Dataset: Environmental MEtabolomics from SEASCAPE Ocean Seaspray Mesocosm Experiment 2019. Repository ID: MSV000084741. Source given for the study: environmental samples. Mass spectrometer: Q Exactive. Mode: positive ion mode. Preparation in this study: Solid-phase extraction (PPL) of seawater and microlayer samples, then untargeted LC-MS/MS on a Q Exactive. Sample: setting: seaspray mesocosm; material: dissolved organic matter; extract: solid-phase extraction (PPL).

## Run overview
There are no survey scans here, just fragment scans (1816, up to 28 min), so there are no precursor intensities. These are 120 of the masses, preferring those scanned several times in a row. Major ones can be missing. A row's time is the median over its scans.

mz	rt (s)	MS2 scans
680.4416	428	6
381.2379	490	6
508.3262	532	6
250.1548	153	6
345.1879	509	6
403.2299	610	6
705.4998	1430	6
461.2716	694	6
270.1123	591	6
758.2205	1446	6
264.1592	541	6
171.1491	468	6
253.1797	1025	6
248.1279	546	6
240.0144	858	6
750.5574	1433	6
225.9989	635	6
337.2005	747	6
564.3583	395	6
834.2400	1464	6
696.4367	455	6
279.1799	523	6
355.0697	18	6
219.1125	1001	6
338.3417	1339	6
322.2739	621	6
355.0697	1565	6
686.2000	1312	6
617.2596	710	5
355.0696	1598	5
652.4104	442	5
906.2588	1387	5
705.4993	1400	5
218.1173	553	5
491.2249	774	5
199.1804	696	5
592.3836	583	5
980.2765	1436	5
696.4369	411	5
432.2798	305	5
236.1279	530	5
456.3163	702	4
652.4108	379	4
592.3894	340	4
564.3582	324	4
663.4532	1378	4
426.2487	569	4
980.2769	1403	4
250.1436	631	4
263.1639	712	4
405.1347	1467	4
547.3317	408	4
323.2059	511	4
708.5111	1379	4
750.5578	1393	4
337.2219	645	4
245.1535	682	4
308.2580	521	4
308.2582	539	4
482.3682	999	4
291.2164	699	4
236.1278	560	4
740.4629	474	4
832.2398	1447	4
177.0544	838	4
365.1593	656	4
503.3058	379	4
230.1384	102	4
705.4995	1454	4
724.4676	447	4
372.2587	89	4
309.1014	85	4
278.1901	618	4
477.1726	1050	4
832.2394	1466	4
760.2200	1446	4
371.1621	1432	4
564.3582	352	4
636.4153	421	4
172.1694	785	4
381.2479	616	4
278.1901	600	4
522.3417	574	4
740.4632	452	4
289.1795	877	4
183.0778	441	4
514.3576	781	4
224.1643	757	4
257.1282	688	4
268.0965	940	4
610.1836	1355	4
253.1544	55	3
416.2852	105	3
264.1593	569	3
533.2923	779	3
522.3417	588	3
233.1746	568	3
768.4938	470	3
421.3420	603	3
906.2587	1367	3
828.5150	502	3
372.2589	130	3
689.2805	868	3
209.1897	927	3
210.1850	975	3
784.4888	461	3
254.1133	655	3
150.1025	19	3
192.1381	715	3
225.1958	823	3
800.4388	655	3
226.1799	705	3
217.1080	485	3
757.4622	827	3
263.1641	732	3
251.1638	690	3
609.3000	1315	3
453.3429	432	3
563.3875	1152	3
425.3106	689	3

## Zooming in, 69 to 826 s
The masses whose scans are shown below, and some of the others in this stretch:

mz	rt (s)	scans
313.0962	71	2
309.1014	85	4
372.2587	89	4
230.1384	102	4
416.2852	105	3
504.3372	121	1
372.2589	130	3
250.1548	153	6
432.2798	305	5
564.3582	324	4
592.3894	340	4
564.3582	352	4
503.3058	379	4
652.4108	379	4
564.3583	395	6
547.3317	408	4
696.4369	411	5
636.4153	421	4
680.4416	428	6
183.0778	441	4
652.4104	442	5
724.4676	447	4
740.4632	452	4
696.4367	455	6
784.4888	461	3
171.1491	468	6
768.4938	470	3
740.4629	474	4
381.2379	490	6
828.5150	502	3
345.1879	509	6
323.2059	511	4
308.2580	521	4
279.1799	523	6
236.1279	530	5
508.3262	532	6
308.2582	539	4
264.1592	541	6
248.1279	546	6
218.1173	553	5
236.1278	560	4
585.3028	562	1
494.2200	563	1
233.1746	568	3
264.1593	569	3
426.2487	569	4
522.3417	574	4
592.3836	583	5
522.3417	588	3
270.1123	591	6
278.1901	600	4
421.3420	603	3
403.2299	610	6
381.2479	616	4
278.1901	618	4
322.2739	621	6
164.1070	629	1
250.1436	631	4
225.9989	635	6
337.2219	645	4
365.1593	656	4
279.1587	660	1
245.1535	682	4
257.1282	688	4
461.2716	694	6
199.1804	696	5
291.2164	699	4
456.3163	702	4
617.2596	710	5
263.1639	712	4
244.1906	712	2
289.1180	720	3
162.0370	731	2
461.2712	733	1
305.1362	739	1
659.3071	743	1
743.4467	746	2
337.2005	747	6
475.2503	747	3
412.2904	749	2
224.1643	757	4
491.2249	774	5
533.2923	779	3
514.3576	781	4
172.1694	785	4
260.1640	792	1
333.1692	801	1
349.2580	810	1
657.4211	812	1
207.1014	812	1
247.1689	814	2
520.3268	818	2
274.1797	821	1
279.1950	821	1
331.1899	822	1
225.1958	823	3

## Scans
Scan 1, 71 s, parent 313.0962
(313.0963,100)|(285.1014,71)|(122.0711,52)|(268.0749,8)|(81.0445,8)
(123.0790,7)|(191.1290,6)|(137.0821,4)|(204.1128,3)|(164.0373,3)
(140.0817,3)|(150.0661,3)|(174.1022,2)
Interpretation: Best ion formula, uncertain: C12H17N4O4S+.
Peak assignments: 81.0445 C4H5N2+; 122.0711 C6H8N3+; 137.0821 C6H9N4+; 191.1290 C10H15N4+; 268.0749 C11H14N3O3S+; 285.1014 C11H17N4O3S+; 313.0963 C12H17N4O4S+ precursor

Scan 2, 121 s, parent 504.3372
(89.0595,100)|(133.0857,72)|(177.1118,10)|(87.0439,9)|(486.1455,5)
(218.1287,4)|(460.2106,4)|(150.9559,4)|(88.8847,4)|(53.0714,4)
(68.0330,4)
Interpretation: Tentatively CCOCCOCCOCCOCCOCCOCCOCCOCCOCCOCCO (C22H46O11, [M+NH4]+). Class: Organooxygen compounds.
Chance of each structure for C22H46O11 [M+NH4]+: 0.62 CCOCCOCCOCCOCCOCCOCCOCCOCCOCCOCCO; 0.03 OCCOCCOCCOCCOCCCCOCCOCCOCCOCCOCCO; 0.35 none of these
Peak assignments: 87.0439 C4H7O2+; 89.0595 C4H9O2+; 133.0857 C6H13O3+; 177.1118 C8H17O4+

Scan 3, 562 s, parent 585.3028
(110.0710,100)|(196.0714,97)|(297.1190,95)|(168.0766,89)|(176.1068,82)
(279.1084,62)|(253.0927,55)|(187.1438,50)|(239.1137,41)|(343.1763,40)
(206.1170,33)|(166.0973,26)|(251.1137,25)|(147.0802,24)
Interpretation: C29H41N6O7+; most likely C29H40N6O7 as [M+H]+. No structure assigned. Class: Peptidomimetics.
Peak assignments: 110.0710 C5H8N3+; 147.0802 C10H11O+; 166.0973 C8H12N3O+; 168.0766 C7H10N3O2+; 176.1068 C11H14NO+; 187.1438 C9H19N2O2+; 196.0714 C8H10N3O3+; 206.1170 C12H16NO2+; 239.1137 C10H15N4O3+; 251.1137 C11H15N4O3+; 253.0927 C10H13N4O4+; 279.1084 C12H15N4O4+; 297.1190 C12H17N4O5+; 343.1763 C18H23N4O3+

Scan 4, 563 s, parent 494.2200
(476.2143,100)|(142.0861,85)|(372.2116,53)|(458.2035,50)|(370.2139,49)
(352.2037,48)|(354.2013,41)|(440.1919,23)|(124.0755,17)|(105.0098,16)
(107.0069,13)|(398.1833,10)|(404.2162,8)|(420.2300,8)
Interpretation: Fragments with one fitting formula: 142.0861 C7H12NO2+, 124.0755 C7H10NO+. No formula scored well. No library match.

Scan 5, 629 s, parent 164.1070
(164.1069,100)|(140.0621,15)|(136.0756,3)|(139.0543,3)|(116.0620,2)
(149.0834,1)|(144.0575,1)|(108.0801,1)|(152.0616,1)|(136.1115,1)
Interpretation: Best ion formula, uncertain: C10H14NO+.

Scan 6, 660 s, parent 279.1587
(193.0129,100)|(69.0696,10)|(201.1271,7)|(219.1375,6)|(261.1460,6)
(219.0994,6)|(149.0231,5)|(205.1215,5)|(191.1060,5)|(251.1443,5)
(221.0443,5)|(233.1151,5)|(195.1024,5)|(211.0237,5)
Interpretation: C16H23O4+; most likely C16H22O4 as [M+H]+. No structure assigned.

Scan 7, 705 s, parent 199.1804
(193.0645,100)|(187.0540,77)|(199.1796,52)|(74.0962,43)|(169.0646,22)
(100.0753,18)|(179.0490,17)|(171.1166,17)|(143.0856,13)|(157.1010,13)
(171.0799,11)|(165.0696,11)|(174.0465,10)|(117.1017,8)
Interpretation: Ion formula C11H23N2O+; adduct and structure open. This scan alone may not settle the call.

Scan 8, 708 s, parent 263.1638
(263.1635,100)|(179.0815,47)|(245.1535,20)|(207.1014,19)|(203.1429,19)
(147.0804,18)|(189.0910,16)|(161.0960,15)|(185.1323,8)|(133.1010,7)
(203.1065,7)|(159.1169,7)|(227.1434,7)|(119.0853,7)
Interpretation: Ion formula C16H23O3+; adduct and structure open.
Peak assignments: 119.0853 C9H11+; 133.1010 C10H13+; 147.0804 C10H11O+; 159.1169 C12H15+; 161.0960 C11H13O+; 185.1323 C14H17+; 189.0910 C12H13O2+; 203.1065 C13H15O2+; 203.1429 C14H19O+; 207.1014 C12H15O3+; 227.1434 C16H19O+; 245.1535 C16H21O2+; 263.1635 C16H23O3+ precursor

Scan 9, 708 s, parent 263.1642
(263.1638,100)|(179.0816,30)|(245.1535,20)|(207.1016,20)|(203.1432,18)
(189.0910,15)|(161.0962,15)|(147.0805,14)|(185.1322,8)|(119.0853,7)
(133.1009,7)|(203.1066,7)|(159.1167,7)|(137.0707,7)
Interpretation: Ion formula C16H23O3+; adduct and structure open.
Peak assignments: 119.0853 C9H11+; 133.1009 C10H13+; 147.0805 C10H11O+; 159.1167 C12H15+; 161.0962 C11H13O+; 185.1322 C14H17+; 189.0910 C12H13O2+; 203.1066 C13H15O2+; 203.1432 C14H19O+; 207.1016 C12H15O3+; 245.1535 C16H21O2+; 263.1638 C16H23O3+ precursor

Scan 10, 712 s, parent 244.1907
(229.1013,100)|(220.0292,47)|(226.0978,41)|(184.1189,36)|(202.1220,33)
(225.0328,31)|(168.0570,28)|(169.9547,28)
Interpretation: Best ion formula, uncertain: C13H26NO3+.

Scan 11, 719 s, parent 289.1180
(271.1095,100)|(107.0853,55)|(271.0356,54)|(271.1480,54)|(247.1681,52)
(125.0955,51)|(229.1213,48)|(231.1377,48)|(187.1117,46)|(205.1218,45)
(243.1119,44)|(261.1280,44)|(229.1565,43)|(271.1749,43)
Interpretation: Best ion formula, uncertain: C15H17N2O4+.

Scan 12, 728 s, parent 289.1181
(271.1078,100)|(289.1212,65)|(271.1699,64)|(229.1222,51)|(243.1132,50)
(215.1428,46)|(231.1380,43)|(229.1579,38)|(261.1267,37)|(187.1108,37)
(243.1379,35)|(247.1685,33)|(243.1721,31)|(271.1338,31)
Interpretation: C15H17N2O4+; most likely C15H16N2O4 as [M+H]+. No structure assigned.
Chance of each structure for C15H16N2O4 [M+H]+: 0.34 Apaziquone, Cn1c(C=CCO)c(CO)c2c1C(=O)C=C(N1CC1)C2=O; 0.08 CN1C(=O)C2(O)C(O)CCN2C(=O)C1=Cc1ccccc1; 0.58 none of these
Peak assignments: 187.1108 C13H15O+; 243.1132 C14H15N2O2+; 271.1078 C15H15N2O3+

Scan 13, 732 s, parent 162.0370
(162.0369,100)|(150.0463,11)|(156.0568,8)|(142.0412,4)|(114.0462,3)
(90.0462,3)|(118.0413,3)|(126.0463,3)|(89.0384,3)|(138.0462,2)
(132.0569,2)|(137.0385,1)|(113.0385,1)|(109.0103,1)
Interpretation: Ion formula C9H8NS+; adduct and structure open. Possibly formed in the source.

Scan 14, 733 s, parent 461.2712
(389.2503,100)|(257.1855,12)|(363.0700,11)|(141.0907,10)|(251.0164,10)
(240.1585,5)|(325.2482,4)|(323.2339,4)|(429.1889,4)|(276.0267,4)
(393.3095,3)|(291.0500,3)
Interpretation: C21H42NaO9+; most likely C21H42O9 as [M+Na]+. No structure assigned. This scan alone may not settle the call.
Chance of each structure for C21H42O9 [M+Na]+: 0.36 CCCCCCOCCOCCOCCOCCOCCOCCOCCC(=O)O; 0.64 none of these
Peak assignments: 141.0907 C8H13O2+; 389.2503 C18H38NaO7+

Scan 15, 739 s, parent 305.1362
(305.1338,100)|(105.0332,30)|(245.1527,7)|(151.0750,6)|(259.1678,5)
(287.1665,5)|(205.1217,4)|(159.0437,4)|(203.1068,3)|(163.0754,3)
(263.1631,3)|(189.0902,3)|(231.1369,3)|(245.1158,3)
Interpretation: No formula scored well. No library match.

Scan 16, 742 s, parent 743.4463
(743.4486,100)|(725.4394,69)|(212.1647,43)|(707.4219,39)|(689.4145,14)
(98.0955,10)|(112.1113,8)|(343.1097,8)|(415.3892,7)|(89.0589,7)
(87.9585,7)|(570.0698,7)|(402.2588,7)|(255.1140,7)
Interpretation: Best ion formula, uncertain: C41H63N2O10+.

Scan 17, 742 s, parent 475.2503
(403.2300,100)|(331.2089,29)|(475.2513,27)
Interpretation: Best ion formula, uncertain: C21H40NaO10+.
Chance of each structure for C21H40O10 [M+Na]+: 0.10 CCCCCC(=O)OCCOCCOCCOCCOCCOCCOCCC(=O)O; 0.04 C=CC(=O)OCCOCCOCCOCCOCCOCCOCCOCCOCC; 0.86 none of these
Peak assignments: 331.2089 C15H32NaO6+; 403.2300 C18H36NaO8+; 475.2513 C21H40NaO10+ precursor

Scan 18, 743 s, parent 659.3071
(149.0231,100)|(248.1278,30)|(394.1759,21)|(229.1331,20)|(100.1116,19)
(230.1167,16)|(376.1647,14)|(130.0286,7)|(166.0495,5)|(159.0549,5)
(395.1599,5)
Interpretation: Fragments with one fitting formula: 100.1116 C6H14N+. Candidate ion formulas, none certain: C36H43N4O8+ 0.14. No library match.

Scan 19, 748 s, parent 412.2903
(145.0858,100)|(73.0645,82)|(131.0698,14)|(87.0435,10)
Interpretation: Best ion formula, uncertain: C19H42NO8+.
Peak assignments: 73.0645 C4H9O+; 87.0435 C4H7O2+; 131.0698 C6H11O3+; 145.0858 C7H13O3+

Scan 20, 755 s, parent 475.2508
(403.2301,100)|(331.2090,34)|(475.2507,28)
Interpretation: C21H40NaO10+; most likely C21H40O10 as [M+Na]+. No structure assigned. Class: Carboxylic acids and derivatives.
Peak assignments: 331.2090 C15H32NaO6+; 403.2301 C18H36NaO8+; 475.2507 C21H40NaO10+ precursor

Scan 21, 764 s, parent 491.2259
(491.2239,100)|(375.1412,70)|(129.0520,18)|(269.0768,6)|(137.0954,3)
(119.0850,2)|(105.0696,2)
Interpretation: Best ion formula, uncertain: C24H36NaO9+.
Peak assignments: 129.0520 C4H10NaO3+; 375.1412 C18H24NaO7+; 491.2239 C24H36NaO9+ precursor

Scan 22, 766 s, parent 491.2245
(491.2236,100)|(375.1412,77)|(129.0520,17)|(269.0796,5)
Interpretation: Best ion formula, uncertain: C24H36NaO9+.
Peak assignments: 129.0520 C4H10NaO3+; 269.0796 C16H13O4+; 375.1412 C18H24NaO7+; 491.2236 C24H36NaO9+ precursor

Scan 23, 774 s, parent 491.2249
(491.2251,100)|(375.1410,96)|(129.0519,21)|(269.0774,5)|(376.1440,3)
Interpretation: Best ion formula, uncertain: C24H36NaO9+.
Peak assignments: 129.0519 C4H10NaO3+; 269.0774 C14H14NaO4+; 375.1410 C18H24NaO7+; 491.2251 C24H36NaO9+ precursor

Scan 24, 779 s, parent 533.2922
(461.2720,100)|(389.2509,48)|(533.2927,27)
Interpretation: Best ion formula, uncertain: C24H46NaO11+. This scan alone may not settle the call.
Peak assignments: 389.2509 C18H38NaO7+; 461.2720 C21H42NaO9+; 533.2927 C24H46NaO11+ precursor

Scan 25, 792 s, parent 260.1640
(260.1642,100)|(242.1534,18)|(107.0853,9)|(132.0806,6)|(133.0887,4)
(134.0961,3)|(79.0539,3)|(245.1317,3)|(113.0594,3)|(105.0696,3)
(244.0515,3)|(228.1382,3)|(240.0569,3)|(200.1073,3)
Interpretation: C16H22NO2+; most likely C16H21NO2 as [M+H]+. No structure assigned.
Peak assignments: 79.0539 C6H7+; 105.0696 C8H9+; 107.0853 C8H11+; 113.0594 C6H9O2+; 132.0806 C9H10N+; 134.0961 C9H12N+; 200.1073 C13H14NO+; 228.1382 C15H18NO+; 242.1534 C16H20NO+; 260.1642 C16H22NO2+ precursor

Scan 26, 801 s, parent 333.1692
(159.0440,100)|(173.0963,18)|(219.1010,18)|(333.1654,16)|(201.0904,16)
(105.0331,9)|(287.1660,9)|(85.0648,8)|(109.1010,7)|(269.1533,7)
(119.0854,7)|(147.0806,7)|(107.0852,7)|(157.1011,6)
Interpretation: Ion formula C19H25O5+; adduct and structure open.
Peak assignments: 85.0648 C5H9O+; 105.0331 C7H5O+; 107.0852 C8H11+; 109.1010 C8H13+; 119.0854 C9H11+; 147.0806 C10H11O+; 157.1011 C12H13+; 159.0440 C10H7O2+; 173.0963 C12H13O+; 201.0904 C13H13O2+; 219.1010 C13H15O3+; 269.1533 C18H21O2+; 333.1654 C19H25O5+ precursor

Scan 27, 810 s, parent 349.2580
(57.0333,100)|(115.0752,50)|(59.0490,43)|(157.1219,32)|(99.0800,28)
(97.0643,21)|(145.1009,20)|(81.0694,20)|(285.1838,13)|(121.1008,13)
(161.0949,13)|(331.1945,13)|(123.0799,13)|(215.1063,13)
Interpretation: Ion formula C18H37O6+; adduct and structure open.
Peak assignments: 57.0333 C3H5O+; 59.0490 C3H7O+; 81.0694 C6H9+; 97.0643 C6H9O+; 99.0800 C6H11O+; 115.0752 C6H11O2+; 121.1008 C9H13+; 123.0799 C8H11O+; 145.1009 C11H13+; 157.1219 C9H17O2+; 161.0949 C11H13O+

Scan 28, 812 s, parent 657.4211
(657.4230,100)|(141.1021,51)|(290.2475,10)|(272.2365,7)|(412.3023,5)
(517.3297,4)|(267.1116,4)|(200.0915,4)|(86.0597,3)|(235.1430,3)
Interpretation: Fragments with one fitting formula: 141.1021 C7H13N2O+, 86.0597 C4H8NO+. Candidate ion formulas, none certain: C36H57N4O7+ 0.19. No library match.

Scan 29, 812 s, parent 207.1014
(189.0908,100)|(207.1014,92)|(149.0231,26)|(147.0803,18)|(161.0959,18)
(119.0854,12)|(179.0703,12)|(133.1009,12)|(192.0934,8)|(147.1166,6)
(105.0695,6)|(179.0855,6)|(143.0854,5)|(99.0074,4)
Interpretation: C12H15O3+; most likely C12H14O3 as [M+H]+. No structure assigned.
Peak assignments: 99.0074 C4H3O3+; 105.0695 C8H9+; 119.0854 C9H11+; 133.1009 C10H13+; 143.0854 C11H11+; 147.0803 C10H11O+; 149.0231 C8H5O3+; 161.0959 C11H13O+; 179.0703 C10H11O3+; 189.0908 C12H13O2+; 207.1014 C12H15O3+ precursor

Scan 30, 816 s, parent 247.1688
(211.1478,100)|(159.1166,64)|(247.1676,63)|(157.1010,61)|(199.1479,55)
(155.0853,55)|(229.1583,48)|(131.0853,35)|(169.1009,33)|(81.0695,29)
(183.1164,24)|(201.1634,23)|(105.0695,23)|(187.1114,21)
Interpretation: Ion formula C16H23O2+; adduct and structure open.
Peak assignments: 81.0695 C6H9+; 105.0695 C8H9+; 131.0853 C10H11+; 157.1010 C12H13+; 159.1166 C12H15+; 169.1009 C13H13+; 183.1164 C14H15+; 187.1114 C13H15O+; 199.1479 C15H19+; 201.1634 C15H21+; 211.1478 C16H19+; 229.1583 C16H21O+; 247.1676 C16H23O2+ precursor

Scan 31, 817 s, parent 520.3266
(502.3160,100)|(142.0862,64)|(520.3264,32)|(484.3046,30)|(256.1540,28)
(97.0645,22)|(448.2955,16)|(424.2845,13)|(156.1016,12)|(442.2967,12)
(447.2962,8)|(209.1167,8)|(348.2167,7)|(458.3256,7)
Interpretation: Ion formula C29H46NO7+; adduct and structure open.
Peak assignments: 97.0645 C6H9O+; 142.0862 C7H12NO2+; 156.1016 C8H14NO2+; 209.1167 C12H17O3+; 256.1540 C13H22NO4+; 348.2167 C20H30NO4+; 424.2845 C27H38NO3+; 458.3256 C28H44NO4+; 484.3046 C29H42NO5+; 502.3160 C29H44NO6+; 520.3264 C29H46NO7+ precursor

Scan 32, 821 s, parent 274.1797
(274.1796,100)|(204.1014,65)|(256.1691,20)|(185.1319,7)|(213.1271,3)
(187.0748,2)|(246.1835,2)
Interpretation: Ion formula C17H24NO2+; adduct and structure open.
Chance of each structure for C17H23NO2 [M+H]+: 0.24 C=C1CCCC2(C)C=C3C(=C(C)C(=O)N3CCO)CC12; 0.76 none of these
Peak assignments: 185.1319 C14H17+; 204.1014 C12H14NO2+; 213.1271 C15H17O+; 256.1691 C17H22NO+; 274.1796 C17H24NO2+ precursor

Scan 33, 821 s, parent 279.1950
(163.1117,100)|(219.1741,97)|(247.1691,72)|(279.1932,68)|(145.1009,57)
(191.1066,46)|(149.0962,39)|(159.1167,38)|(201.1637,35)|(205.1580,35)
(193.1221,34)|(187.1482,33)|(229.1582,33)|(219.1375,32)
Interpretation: Ion formula C17H27O3+; adduct and structure open.
Peak assignments: 145.1009 C11H13+; 149.0962 C10H13O+; 159.1167 C12H15+; 163.1117 C11H15O+; 187.1482 C14H19+; 191.1066 C12H15O2+; 193.1221 C12H17O2+; 201.1637 C15H21+; 205.1580 C14H21O+; 219.1375 C14H19O2+; 219.1741 C15H23O+; 229.1582 C16H21O+; 247.1691 C16H23O2+; 279.1932 C17H27O3+ precursor

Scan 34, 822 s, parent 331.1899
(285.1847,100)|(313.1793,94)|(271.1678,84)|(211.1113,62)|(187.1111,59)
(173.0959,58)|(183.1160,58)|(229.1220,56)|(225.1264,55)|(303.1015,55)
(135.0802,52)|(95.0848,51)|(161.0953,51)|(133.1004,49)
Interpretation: C20H27O4+; most likely C20H26O4 as [M+H]+. No structure assigned.
Chance of each structure for C20H26O4 [M+H]+: 0.17 Carnosol, CC(C)c1cc2c(c(O)c1O)C13CCCC(C)(C)C1CC2OC3=O; 0.03 Sarcostolide C, CC1=CC(=O)CC2=CC(OC2=O)C(C(C)C)CC(=O)C(C)=CCC1; 0.80 none of these
Peak assignments: 95.0848 C7H11+; 133.1004 C10H13+; 135.0802 C9H11O+; 161.0953 C11H13O+; 173.0959 C12H13O+; 183.1160 C14H15+; 187.1111 C13H15O+; 211.1113 C15H15O+; 225.1264 C16H17O+; 229.1220 C15H17O2+; 271.1678 C18H23O2+; 285.1847 C19H25O2+; 313.1793 C20H25O3+

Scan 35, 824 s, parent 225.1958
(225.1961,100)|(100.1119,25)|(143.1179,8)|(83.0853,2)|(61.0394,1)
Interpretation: Best structure, with high confidence: Dicyclohexylurea, O=C(NC1CCCCC1)NC1CCCCC1 (C13H24N2O, [M+H]+).
Chance of each structure for C13H24N2O [M+H]+: 0.98 Dicyclohexylurea, O=C(NC1CCCCC1)NC1CCCCC1; 0.02 none of these
Peak assignments: 83.0853 C6H11+ from *C1CCCCC1; 100.1119 C6H14N+ from *NC1CCCCC1; 143.1179 C7H15N2O+ from *NC(=O)NC1CCCCC1; 225.1961 C13H25N2O+ precursor

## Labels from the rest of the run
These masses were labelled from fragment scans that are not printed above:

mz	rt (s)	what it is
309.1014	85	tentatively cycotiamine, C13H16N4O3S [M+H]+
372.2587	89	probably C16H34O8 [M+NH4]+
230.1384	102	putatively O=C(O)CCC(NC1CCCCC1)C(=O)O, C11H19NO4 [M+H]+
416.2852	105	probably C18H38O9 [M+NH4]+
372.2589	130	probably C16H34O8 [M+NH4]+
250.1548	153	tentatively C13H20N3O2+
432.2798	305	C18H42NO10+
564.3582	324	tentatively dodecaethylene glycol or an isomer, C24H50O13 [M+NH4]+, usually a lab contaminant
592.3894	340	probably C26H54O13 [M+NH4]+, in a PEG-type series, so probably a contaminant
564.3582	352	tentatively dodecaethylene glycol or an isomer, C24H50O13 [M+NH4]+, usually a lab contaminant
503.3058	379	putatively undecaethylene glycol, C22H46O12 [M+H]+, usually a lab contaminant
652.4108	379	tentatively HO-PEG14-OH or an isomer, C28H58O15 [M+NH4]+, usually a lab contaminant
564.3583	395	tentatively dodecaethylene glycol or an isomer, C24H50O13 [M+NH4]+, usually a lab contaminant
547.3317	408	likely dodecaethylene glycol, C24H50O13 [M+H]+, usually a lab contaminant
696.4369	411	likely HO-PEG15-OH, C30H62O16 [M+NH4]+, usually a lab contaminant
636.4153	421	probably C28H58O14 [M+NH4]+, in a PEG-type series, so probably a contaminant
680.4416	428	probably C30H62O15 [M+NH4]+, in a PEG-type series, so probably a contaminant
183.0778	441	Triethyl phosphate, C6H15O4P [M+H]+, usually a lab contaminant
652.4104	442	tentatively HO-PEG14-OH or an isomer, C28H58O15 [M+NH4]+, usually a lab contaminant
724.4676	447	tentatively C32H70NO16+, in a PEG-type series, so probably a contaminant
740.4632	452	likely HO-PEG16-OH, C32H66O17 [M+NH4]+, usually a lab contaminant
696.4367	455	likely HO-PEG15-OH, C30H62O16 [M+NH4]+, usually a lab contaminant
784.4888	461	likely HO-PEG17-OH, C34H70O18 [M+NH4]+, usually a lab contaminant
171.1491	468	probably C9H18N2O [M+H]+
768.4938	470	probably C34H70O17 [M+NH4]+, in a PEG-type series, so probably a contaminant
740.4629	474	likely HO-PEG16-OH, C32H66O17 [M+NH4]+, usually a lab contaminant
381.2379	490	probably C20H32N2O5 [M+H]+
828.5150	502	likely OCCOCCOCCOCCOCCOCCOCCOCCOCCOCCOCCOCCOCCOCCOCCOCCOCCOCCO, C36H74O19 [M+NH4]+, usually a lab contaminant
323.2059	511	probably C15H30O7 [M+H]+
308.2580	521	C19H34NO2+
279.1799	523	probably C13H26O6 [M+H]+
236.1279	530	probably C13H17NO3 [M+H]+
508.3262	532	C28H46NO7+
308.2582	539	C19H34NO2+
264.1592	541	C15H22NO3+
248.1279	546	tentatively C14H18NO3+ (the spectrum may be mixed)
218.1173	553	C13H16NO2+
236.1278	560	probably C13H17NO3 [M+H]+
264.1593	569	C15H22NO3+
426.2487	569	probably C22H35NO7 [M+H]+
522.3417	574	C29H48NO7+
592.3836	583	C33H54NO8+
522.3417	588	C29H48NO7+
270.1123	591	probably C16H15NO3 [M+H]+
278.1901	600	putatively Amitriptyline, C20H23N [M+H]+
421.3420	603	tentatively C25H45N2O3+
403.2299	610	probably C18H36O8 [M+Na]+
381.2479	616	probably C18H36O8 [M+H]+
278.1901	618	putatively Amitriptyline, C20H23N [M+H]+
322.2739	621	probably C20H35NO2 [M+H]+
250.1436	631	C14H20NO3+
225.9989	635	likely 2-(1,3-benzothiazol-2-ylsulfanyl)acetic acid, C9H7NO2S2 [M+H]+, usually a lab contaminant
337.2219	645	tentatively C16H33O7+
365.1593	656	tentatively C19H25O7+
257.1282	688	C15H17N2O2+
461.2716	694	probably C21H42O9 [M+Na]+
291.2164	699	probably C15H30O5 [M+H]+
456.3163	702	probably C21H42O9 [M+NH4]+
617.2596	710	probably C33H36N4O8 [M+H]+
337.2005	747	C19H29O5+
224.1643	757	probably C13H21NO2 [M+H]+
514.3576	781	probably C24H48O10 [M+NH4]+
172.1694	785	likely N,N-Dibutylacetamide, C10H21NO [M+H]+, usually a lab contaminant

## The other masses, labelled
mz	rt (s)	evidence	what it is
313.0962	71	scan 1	tentatively C12H17N4O4S+
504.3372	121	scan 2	tentatively CCOCCOCCOCCOCCOCCOCCOCCOCCOCCOCCO, C22H46O11 [M+NH4]+, usually a lab contaminant
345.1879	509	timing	probably [M+Na]+ of the molecule that gives 323.2059 (C15H30O7)
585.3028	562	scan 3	probably C29H40N6O7 [M+H]+
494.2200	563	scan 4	unlabelled
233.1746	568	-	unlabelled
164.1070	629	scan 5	tentatively C10H14NO+
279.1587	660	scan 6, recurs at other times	probably C16H22O4 [M+H]+ (perhaps background, or a peak's tail)
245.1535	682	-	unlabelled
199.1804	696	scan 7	probably C11H23N2O+
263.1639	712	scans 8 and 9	C16H23O3+
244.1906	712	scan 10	tentatively C13H26NO3+
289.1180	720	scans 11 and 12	probably C15H16N2O4 [M+H]+
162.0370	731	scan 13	probably C9H8NS+
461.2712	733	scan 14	probably C21H42O9 [M+Na]+
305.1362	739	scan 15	unlabelled
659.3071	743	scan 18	unlabelled
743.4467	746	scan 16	tentatively C41H63N2O10+
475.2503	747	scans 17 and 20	probably C21H40O10 [M+Na]+
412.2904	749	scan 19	tentatively C19H42NO8+
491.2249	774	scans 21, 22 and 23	tentatively C24H36NaO9+
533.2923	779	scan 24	tentatively C24H46NaO11+
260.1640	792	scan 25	probably C16H21NO2 [M+H]+
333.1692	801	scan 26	C19H25O5+
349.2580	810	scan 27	C18H37O6+
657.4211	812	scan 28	unlabelled
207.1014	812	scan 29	probably C12H14O3 [M+H]+
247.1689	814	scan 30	C16H23O2+
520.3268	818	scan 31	C29H46NO7+
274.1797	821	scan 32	C17H24NO2+
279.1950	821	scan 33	C17H27O3+
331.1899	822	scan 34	probably C20H26O4 [M+H]+
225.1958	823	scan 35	Dicyclohexylurea, C13H24N2O [M+H]+, usually a lab contaminant

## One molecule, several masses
- At 511 s, 2 masses probably come from one molecule, C15H30O7: 323.2059 [M+H]+ and 345.1879 [M+Na]+.